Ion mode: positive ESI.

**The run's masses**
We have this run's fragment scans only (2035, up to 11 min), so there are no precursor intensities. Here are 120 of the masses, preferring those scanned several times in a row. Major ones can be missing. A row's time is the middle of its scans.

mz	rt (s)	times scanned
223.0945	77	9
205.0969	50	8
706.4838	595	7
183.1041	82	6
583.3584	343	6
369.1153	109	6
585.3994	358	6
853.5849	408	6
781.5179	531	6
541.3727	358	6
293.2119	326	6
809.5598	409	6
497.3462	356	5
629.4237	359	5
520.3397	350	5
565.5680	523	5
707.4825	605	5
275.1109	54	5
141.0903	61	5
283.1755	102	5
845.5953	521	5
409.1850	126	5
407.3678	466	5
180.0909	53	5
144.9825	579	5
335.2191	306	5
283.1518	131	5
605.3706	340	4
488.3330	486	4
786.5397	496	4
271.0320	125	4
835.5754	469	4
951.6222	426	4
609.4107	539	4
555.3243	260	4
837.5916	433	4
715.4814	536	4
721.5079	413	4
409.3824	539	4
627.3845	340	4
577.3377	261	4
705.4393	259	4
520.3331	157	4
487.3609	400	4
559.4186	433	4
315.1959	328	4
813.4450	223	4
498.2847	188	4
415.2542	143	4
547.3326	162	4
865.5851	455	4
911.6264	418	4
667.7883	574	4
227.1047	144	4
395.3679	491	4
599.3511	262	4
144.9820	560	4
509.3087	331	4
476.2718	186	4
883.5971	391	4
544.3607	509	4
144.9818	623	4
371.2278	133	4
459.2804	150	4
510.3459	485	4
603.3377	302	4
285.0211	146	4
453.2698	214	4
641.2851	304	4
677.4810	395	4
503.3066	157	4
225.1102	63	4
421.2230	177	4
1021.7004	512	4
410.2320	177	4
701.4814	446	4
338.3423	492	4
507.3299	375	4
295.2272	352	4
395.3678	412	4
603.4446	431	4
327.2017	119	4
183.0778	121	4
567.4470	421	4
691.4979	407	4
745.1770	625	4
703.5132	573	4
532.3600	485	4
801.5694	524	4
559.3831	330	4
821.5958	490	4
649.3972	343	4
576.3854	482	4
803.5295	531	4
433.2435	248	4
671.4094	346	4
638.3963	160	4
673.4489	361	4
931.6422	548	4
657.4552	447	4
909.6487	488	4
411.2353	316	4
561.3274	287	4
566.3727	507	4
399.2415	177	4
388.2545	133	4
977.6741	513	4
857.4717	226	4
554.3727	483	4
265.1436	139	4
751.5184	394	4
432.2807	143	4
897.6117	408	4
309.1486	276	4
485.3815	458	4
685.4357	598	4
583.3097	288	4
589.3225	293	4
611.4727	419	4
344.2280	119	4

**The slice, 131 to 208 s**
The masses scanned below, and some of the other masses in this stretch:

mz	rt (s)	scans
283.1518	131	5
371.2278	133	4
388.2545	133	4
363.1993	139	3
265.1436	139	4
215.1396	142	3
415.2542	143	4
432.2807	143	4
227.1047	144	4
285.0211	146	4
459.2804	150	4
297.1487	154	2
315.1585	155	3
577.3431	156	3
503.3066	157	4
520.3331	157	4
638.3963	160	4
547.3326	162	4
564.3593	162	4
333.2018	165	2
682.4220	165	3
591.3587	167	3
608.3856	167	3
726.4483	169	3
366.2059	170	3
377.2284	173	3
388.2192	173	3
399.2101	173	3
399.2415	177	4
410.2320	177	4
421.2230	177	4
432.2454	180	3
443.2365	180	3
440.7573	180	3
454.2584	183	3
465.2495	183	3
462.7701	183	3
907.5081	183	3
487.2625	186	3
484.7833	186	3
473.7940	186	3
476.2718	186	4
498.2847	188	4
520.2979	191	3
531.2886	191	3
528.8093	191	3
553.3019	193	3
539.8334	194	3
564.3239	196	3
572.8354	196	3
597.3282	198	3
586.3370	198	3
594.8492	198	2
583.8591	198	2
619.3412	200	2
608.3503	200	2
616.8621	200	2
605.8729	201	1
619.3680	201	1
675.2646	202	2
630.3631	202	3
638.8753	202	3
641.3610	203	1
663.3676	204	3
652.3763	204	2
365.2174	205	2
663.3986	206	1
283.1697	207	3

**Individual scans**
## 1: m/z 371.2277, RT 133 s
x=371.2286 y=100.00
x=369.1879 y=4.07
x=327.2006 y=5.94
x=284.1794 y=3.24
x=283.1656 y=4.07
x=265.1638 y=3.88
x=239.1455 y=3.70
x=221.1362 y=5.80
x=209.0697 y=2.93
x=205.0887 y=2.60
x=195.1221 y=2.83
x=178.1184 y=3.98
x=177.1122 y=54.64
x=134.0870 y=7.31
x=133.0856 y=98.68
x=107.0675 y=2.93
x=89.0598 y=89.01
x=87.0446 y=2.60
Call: Ion formula C16H35O9+; adduct and structure open. Confidence 0.99. Class: Organooxygen compounds.
Peaks: 371.2286: precursor; 327.2006: C14H31O8+ (loss of C2H4O); 177.1122: C8H17O4+; 89.0598: C4H9O2+

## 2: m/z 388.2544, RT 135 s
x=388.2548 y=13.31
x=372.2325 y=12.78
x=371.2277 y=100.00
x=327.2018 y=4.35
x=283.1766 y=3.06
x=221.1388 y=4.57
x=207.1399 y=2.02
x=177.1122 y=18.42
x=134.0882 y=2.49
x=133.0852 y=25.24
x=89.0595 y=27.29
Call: [M+NH4]+ of C16H34O9: Octaethylene glycol, OCCOCCOCCOCCOCCOCCOCCOCCO. Confidence 0.91. Class: Organooxygen compounds.
Peaks: 388.2548: precursor; 371.2277: C16H35O9+ (loss of NH3); 327.2018: C14H31O8+ (piece *OCCOCCOCCOCCOCCOCCOCCO); 177.1122: C8H17O4+ (piece *CCOCCOCCOCCO); 89.0595: C4H9O2+ (piece *CCOCCO)
Ranked candidates for C16H34O9 [M+NH4]+: 0.91 Octaethylene glycol, OCCOCCOCCOCCOCCOCCOCCOCCO; 0.09 something else

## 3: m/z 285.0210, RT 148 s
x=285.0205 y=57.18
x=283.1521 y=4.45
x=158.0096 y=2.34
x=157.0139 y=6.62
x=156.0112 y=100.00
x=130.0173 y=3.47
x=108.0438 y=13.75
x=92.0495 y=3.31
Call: [M+H]+ of C10H9ClN4O2S: Sulfachloropyridazine, Nc1ccc(S(=O)(=O)Nc2ccc(Cl)nn2)cc1. Confidence 0.91. Class: Benzene and substituted derivatives.
Peaks: 285.0205: precursor; 156.0112: C6H6NO2S+ (piece *S(=O)(=O)c1ccc(N)cc1); 108.0438: C6H6NO+
Ranked candidates for C10H9ClN4O2S [M+H]+: 0.91 Sulfachloropyridazine, Nc1ccc(S(=O)(=O)Nc2ccc(Cl)nn2)cc1; 0.04 Sulfaclozine, Nc1ccc(S(=O)(=O)Nc2cncc(Cl)n2)cc1; 0.05 something else

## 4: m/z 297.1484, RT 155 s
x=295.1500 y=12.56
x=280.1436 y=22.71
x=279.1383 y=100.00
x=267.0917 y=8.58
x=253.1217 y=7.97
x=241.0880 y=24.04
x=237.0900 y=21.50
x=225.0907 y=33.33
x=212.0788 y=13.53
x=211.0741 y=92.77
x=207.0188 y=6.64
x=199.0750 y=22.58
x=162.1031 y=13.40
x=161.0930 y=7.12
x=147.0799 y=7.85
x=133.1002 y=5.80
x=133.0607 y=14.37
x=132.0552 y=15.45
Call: C19H21O3+; most likely C19H20O3 as [M+H]+. No structure assigned. Confidence 0.96.
Peaks: 279.1383: C19H19O2+ (loss of H2O); 253.1217: C17H17O2+ (loss of C2H4O); 237.0900: C16H13O2+ (loss of C3H8O); 225.0907: C15H13O2+ (loss of C4H8O); 211.0741: C14H11O2+ (loss of C5H10O); 199.0750: C13H11O2+ (loss of C6H10O); 162.1031: C11H14O+•; 147.0799: C10H11O+
Ranked candidates for C19H20O3 [M+H]+: 0.11 Acerogenin L, O=C1CCCCc2ccc(cc2)Oc2cc(ccc2O)CC1; 0.05 Oc1ccc2cc1Oc1ccc(cc1)CCC(O)CCC=C2 (in silico); 0.84 something else

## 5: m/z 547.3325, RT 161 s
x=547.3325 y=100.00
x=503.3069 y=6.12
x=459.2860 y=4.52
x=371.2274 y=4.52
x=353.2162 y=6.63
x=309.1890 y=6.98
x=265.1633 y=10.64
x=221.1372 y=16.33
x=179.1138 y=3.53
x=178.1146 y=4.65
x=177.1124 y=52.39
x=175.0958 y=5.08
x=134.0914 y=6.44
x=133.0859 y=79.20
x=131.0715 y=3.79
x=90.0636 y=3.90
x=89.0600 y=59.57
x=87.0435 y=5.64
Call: Ion formula C24H51O13+; adduct and structure open. Confidence 0.99. Class: Organooxygen compounds.
Peaks: 547.3325: precursor; 503.3069: C22H47O12+ (loss of C2H4O); 371.2274: C16H35O9+; 353.2162: C16H33O8+; 309.1890: C14H29O7+; 265.1633: C12H25O6+; 221.1372: C10H21O5+; 177.1124: C8H17O4+; 175.0958: C8H15O4+; 89.0600: C4H9O2+; 87.0435: C4H7O2+

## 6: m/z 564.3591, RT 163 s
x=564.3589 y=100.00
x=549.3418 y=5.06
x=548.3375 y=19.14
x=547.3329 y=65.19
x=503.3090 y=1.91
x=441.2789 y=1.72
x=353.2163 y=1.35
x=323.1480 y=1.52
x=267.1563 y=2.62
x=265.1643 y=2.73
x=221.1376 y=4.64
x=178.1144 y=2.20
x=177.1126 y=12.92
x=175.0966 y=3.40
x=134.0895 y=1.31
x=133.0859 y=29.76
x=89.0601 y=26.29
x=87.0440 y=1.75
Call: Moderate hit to dodecaethylene glycol, OCCOCCOCCOCCOCCOCCOCCOCCOCCOCCOCCOCCO; C24H50O13 as [M+NH4]+. The formula is firmer than the structure.
Peaks: 564.3589: precursor; 547.3329: C24H51O13+ (loss of NH3); 265.1643: C12H25O6+; 221.1376: C10H21O5+; 177.1126: C8H17O4+; 175.0966: C8H15O4+; 89.0601: C4H9O2+; 87.0440: C4H7O2+

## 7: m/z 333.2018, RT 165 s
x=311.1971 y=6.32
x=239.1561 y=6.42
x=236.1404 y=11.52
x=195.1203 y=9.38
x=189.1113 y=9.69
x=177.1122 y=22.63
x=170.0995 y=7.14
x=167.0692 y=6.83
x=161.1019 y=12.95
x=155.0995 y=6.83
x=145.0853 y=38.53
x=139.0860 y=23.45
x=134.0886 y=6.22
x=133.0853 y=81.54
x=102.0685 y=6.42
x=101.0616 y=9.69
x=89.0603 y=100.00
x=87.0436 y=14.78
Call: Formula C15H28N2O6 ([M+H]+), rings plus double bonds: 3. No structure assigned.
Peaks: 236.1404: C14H20O3+•; 189.1113: C9H17O4+; 177.1122: C8H17O4+; 167.0692: C9H11O3+; 145.0853: C7H13O3+; 139.0860: C7H11N2O+; 89.0603: C4H9O2+; 87.0436: C4H7O2+

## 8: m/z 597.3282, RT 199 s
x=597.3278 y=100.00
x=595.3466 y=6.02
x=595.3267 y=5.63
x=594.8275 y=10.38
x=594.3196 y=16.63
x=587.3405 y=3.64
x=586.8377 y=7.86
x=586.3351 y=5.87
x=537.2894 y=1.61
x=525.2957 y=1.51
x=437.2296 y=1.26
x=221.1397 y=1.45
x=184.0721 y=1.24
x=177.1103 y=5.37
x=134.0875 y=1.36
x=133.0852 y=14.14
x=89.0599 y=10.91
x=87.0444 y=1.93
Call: Low-mass fragments fit 89.0599 C4H9O2+, 87.0444 C4H7O2+.

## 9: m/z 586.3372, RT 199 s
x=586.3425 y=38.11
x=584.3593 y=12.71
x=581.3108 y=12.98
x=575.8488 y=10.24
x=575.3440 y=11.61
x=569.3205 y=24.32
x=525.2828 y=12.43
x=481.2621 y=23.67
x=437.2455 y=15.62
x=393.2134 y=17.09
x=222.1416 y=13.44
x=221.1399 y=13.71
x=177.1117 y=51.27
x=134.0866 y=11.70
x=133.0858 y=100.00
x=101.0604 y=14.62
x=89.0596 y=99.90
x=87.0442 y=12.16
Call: Formula candidates: C33H48NO8+ 0.49. Low-mass fragments fit 89.0596 C4H9O2+, 87.0442 C4H7O2+.

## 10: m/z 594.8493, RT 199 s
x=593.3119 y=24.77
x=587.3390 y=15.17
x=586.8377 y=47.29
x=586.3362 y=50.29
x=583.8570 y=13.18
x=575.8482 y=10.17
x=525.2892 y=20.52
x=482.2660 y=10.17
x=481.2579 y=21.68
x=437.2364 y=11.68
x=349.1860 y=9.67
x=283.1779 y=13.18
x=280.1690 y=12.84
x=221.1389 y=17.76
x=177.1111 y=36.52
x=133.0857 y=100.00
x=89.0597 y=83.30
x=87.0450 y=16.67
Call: Low-mass fragments fit 89.0597 C4H9O2+.

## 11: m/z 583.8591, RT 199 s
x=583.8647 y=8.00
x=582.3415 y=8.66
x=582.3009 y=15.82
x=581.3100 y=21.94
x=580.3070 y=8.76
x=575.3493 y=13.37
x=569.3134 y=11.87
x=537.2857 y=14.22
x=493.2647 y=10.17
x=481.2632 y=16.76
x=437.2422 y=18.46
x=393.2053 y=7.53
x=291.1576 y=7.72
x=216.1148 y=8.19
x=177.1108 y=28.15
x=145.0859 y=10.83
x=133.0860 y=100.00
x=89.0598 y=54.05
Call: Low-mass fragments fit 145.0859 C7H13O3+, 89.0598 C4H9O2+.

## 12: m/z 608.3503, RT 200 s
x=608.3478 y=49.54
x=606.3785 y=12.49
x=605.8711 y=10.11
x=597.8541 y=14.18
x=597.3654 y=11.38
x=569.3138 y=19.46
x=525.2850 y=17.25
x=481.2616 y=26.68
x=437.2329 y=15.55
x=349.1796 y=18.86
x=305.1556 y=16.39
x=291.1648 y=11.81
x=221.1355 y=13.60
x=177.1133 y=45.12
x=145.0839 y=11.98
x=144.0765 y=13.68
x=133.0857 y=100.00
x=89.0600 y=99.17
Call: Low-mass fragments fit 144.0765 C5H10N3O2+, 89.0600 C4H9O2+.

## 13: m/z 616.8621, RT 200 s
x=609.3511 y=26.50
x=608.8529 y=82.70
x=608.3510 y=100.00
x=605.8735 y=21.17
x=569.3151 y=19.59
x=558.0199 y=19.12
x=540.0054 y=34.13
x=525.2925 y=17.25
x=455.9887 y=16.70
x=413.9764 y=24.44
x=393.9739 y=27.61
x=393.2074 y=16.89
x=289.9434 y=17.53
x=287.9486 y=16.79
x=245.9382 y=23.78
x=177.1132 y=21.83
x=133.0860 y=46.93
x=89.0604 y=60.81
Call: Reads as inorganic or metal-containing ion. A better scan would help confirm this. Confidence 0.78.

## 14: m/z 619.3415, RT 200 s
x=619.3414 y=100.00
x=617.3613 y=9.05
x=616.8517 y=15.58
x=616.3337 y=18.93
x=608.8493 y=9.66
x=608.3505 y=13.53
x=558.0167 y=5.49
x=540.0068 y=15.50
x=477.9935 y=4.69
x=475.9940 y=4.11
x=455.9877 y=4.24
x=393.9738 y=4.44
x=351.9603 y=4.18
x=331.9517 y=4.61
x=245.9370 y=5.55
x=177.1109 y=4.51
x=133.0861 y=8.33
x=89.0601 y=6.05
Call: Low-mass fragments fit 89.0601 C4H9O2+.

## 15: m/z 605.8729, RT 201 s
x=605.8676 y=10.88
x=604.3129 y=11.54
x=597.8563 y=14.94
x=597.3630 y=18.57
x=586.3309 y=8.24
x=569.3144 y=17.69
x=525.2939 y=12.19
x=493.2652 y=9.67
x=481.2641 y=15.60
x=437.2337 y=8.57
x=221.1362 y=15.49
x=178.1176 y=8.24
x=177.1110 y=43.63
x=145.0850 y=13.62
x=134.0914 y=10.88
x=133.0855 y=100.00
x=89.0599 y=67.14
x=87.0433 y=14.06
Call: Low-mass fragments fit 89.0599 C4H9O2+, 87.0433 C4H7O2+.

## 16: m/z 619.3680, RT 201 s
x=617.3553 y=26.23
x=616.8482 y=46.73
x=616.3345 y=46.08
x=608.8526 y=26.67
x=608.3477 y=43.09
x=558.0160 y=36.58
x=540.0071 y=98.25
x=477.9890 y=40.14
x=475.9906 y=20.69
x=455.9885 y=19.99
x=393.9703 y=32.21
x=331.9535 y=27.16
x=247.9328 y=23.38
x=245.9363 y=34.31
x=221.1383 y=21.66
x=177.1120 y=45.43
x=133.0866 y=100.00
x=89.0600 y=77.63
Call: Low-mass fragments fit 89.0600 C4H9O2+.

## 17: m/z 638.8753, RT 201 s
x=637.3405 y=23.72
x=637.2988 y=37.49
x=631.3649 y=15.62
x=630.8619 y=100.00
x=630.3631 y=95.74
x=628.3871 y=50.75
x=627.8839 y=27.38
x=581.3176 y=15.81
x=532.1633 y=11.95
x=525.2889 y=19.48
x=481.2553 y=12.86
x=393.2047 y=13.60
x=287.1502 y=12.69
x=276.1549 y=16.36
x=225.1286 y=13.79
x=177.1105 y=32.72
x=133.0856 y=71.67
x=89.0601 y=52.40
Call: Low-mass fragments fit 89.0601 C4H9O2+.

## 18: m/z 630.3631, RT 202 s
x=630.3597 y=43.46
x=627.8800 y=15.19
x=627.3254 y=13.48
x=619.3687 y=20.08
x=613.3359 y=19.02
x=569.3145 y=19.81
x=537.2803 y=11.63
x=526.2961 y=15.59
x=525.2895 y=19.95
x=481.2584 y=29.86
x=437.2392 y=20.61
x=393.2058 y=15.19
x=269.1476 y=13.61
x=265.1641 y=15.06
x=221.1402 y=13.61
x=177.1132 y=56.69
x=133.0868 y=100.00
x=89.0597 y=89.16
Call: Precursor loses NH3 to 613.3359. Low-mass fragments fit 89.0597 C4H9O2+.

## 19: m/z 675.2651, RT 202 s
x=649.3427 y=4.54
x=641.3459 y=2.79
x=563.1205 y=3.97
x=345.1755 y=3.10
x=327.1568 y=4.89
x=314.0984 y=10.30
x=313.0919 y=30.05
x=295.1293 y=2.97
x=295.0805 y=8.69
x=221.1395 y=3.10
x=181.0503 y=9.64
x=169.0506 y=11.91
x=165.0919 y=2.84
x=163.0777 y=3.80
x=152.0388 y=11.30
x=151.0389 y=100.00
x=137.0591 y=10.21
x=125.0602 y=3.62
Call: [M+H]+ of C34H42O14; a weak lead is COc1cc(CC(CO)C(CO)Cc2ccc(OC3OC(COC(=O)c4ccc(O)c(OC)c4)C(O)C(O)C3O)c(OC)c2)ccc1O or something close to it. Confidence 0.52.
Peaks: 314.0984: C14H18O8+•; 313.0919: C14H17O8+; 295.0805: C14H15O7+; 151.0389: C8H7O3+; 137.0591: C8H9O2+
Ranked candidates for C34H42O14 [M+H]+: 0.41 COc1cc(CC(CO)C(CO)Cc2ccc(OC3OC(COC(=O)c4ccc(O)c(OC)c4)C(O)C(O)C3O)c(OC)c2)ccc1O; 0.59 something else

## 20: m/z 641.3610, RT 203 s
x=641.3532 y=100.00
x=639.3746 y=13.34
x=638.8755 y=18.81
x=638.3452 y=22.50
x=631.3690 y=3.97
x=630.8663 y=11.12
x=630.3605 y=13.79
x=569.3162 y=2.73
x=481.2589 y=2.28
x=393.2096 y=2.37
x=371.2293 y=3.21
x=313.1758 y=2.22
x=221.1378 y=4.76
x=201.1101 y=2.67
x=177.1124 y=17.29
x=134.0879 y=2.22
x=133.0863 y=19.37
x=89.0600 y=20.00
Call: Low-mass fragments fit 89.0600 C4H9O2+.

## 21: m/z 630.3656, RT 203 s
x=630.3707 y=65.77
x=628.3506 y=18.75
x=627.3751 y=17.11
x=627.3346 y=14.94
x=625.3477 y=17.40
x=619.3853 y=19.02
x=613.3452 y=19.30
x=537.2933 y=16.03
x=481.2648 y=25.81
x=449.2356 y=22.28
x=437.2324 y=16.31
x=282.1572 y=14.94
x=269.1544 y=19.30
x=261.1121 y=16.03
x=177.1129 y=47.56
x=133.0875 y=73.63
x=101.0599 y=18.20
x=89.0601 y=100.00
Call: Low-mass fragments fit 101.0599 C5H9O2+, 89.0601 C4H9O2+.

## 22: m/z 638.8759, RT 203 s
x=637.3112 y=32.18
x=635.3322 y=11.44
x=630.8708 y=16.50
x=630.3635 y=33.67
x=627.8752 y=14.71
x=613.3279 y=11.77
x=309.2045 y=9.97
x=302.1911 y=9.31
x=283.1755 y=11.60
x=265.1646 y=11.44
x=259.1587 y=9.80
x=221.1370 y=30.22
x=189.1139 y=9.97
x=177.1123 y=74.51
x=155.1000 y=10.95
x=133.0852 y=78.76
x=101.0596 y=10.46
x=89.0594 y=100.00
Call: Low-mass fragments fit 101.0596 C5H9O2+, 89.0594 C4H9O2+.

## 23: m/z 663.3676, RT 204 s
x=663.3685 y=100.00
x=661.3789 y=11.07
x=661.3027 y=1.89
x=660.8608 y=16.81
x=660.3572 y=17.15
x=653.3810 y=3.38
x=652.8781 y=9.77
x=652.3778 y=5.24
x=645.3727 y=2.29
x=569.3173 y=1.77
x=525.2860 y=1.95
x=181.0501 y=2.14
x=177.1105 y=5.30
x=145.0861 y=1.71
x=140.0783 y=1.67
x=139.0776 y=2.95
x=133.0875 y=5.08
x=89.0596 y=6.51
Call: Tentative composition C34H56NaO11+. Another ion of the same compound would help confirm this.

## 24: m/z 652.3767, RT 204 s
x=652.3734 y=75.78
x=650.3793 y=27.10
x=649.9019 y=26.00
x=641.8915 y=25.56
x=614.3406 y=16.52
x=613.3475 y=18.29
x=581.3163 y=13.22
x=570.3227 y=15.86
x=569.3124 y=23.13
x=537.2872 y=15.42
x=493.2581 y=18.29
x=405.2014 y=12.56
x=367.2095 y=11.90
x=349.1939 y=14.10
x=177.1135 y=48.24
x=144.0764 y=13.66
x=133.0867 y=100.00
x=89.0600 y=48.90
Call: Low-mass fragments fit 144.0764 C5H10N3O2+, 89.0600 C4H9O2+.

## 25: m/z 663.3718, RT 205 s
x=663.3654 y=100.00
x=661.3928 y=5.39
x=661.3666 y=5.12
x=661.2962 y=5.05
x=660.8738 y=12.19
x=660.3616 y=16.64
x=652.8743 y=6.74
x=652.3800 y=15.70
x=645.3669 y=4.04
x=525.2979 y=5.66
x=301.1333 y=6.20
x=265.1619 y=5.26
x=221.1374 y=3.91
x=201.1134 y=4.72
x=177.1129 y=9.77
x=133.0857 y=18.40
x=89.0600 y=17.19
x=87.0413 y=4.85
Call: Low-mass fragments fit 89.0600 C4H9O2+.

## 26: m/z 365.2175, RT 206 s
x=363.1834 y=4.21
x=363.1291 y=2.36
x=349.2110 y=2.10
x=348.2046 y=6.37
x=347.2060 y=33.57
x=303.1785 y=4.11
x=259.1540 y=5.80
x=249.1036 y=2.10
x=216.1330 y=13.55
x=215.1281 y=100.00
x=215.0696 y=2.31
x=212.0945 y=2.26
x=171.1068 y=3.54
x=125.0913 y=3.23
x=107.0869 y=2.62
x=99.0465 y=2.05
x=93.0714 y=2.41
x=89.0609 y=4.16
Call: Formula candidates: C17H33O8+ 0.79; C18H29N4O4+ 0.20. If right, neutral C17H32O8, [M+H]+. Under C17H33O8+: fragments: 347.2060 C17H31O7+, 303.1785 C15H27O6+, 259.1540 C13H23O5+, 215.1281 C11H19O4+. Precursor loses H2O to 347.2060.

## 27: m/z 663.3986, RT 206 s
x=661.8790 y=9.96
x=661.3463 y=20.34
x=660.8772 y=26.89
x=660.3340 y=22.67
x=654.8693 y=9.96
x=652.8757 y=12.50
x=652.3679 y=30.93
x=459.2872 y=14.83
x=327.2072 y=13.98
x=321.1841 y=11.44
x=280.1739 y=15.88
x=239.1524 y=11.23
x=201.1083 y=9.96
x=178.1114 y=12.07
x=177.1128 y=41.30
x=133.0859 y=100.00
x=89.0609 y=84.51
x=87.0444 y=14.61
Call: [M+H]+ of C30H62O13S; a weak lead is CCCCCCCCCCCCOCCOCCOCCOCCOCCOCCOCCOCCOCCOS(=O)(=O)O or something close to it.

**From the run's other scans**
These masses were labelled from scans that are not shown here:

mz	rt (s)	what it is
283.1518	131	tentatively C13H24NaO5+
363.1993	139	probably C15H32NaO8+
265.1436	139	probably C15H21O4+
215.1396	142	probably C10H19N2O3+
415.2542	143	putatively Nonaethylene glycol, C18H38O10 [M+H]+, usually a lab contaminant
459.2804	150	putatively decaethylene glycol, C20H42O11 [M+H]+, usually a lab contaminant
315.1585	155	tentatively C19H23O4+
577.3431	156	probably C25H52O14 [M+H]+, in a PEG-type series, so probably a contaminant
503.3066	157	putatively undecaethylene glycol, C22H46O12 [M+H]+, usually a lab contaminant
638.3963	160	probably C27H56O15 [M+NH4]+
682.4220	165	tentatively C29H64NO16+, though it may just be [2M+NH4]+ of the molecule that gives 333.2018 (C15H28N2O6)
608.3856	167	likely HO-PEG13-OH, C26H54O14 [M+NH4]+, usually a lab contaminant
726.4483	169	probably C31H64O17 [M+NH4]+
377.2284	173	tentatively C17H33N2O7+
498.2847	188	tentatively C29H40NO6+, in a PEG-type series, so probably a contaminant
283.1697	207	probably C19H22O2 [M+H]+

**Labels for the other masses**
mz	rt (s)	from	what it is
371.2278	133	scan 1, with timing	probably [M+H]+ of the molecule that gives 388.2545 (Octaethylene glycol), usually a lab contaminant
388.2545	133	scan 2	Octaethylene glycol, C16H34O9 [M+NH4]+, usually a lab contaminant
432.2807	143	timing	probably [M+NH4]+ of the molecule that gives 415.2542 (putatively Nonaethylene glycol), usually a lab contaminant
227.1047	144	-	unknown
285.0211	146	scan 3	Sulfachloropyridazine, C10H9ClN4O2S [M+H]+, often an added standard
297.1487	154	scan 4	probably C19H20O3 [M+H]+
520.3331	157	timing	probably [M+NH4]+ of the molecule that gives 503.3066 (putatively undecaethylene glycol), usually a lab contaminant
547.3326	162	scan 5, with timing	probably [M+H]+ of the molecule that gives 564.3593 (tentatively dodecaethylene glycol or an isomer), usually a lab contaminant
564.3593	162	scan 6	tentatively dodecaethylene glycol or an isomer, C24H50O13 [M+NH4]+, usually a lab contaminant
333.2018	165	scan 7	probably C15H28N2O6 [M+H]+
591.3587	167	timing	probably [M+H]+ of the molecule that gives 608.3856 (likely HO-PEG13-OH), usually a lab contaminant
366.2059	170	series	likely a PEG-type polymer or detergent, in a series 44.026 Da apart in neutral mass
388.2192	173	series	likely a PEG-type polymer or detergent, in a series 44.026 Da apart in neutral mass
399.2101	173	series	likely a PEG-type polymer or detergent, in a series 44.026 Da apart in neutral mass
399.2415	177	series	likely a PEG-type polymer or detergent, in a series 44.026 Da apart in neutral mass
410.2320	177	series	likely a PEG-type polymer or detergent, in a series 44.026 Da apart in neutral mass
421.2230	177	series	likely a PEG-type polymer or detergent, in a series 44.026 Da apart in neutral mass
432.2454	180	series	likely a PEG-type polymer or detergent, in a series 44.026 Da apart in neutral mass
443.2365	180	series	likely a PEG-type polymer or detergent, in a series 44.026 Da apart in neutral mass
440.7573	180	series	likely a PEG-type polymer or detergent, in a series 44.026 Da apart in neutral mass
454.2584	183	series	likely a PEG-type polymer or detergent, in a series 44.026 Da apart in neutral mass
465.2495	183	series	likely a PEG-type polymer or detergent, in a series 44.026 Da apart in neutral mass
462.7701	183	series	likely a PEG-type polymer or detergent, in a series 44.026 Da apart in neutral mass
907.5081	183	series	likely a PEG-type polymer or detergent, in a series 44.026 Da apart in neutral mass
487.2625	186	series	likely a PEG-type polymer or detergent, in a series 44.026 Da apart in neutral mass
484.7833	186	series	likely a PEG-type polymer or detergent, in a series 44.026 Da apart in neutral mass
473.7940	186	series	likely a PEG-type polymer or detergent, in a series 44.026 Da apart in neutral mass
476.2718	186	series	likely a PEG-type polymer or detergent, in a series 44.026 Da apart in neutral mass
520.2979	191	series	likely a PEG-type polymer or detergent, in a series 44.026 Da apart in neutral mass
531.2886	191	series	likely a PEG-type polymer or detergent, in a series 44.026 Da apart in neutral mass
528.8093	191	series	likely a PEG-type polymer or detergent, in a series 44.026 Da apart in neutral mass
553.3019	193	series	likely a PEG-type polymer or detergent, in a series 44.026 Da apart in neutral mass
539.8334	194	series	likely a PEG-type polymer or detergent, in a series 44.026 Da apart in neutral mass
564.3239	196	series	likely a PEG-type polymer or detergent, in a series 44.026 Da apart in neutral mass
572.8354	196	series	likely a PEG-type polymer or detergent, in a series 44.026 Da apart in neutral mass
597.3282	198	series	likely a PEG-type polymer or detergent, in a series 44.026 Da apart in neutral mass
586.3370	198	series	likely a PEG-type polymer or detergent, in a series 44.026 Da apart in neutral mass
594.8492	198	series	likely a PEG-type polymer or detergent, in a series 44.026 Da apart in neutral mass
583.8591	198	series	likely a PEG-type polymer or detergent, in a series 44.026 Da apart in neutral mass
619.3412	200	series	likely a PEG-type polymer or detergent, in a series 44.026 Da apart in neutral mass
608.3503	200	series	likely a PEG-type polymer or detergent, in a series 44.026 Da apart in neutral mass
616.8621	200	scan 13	probably an inorganic or metal-containing ion, in a PEG-type series, so probably a contaminant
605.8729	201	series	likely a PEG-type polymer or detergent, in a series 44.026 Da apart in neutral mass
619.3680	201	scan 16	unknown
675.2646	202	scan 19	tentatively COc1cc(CC(CO)C(CO)Cc2ccc(OC3OC(COC(=O)c4ccc(O)c(OC)c4)C(O)C(O)C3O)c(OC)c2)ccc1O or an isomer, C34H42O14 [M+H]+
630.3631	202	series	likely a PEG-type polymer or detergent, in a series 44.026 Da apart in neutral mass
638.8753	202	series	likely a PEG-type polymer or detergent, in a series 44.026 Da apart in neutral mass
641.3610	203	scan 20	unknown
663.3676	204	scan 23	tentatively C34H56NaO11+, in a PEG-type series, so probably a contaminant
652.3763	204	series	likely a PEG-type polymer or detergent, in a series 44.026 Da apart in neutral mass
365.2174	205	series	likely a PEG-type polymer or detergent, in a series 44.026 Da apart in neutral mass
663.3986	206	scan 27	tentatively CCCCCCCCCCCCOCCOCCOCCOCCOCCOCCOCCOCCOCCOS(=O)(=O)O or an isomer, C30H62O13S [M+H]+, usually a lab contaminant

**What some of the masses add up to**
- At 133 s, 2 masses probably come from one molecule, Octaethylene glycol (C16H34O9), usually a lab contaminant: 388.2545 [M+NH4]+ and 371.2278 [M+H]+.
- At 143 s, 2 masses probably come from one molecule, putatively Nonaethylene glycol (C18H38O10), usually a lab contaminant: 415.2542 [M+H]+ and 432.2807 [M+NH4]+.
- At 157 s, 2 masses probably come from one molecule, putatively undecaethylene glycol (C22H46O12), usually a lab contaminant: 503.3066 [M+H]+ and 520.3331 [M+NH4]+.
- At 162 s, 2 masses probably come from one molecule, tentatively dodecaethylene glycol or an isomer (C24H50O13), usually a lab contaminant: 564.3593 [M+NH4]+ and 547.3326 [M+H]+.
- At 167 s, 2 masses probably come from one molecule, likely HO-PEG13-OH (C26H54O14), usually a lab contaminant: 608.3856 [M+NH4]+ and 591.3587 [M+H]+.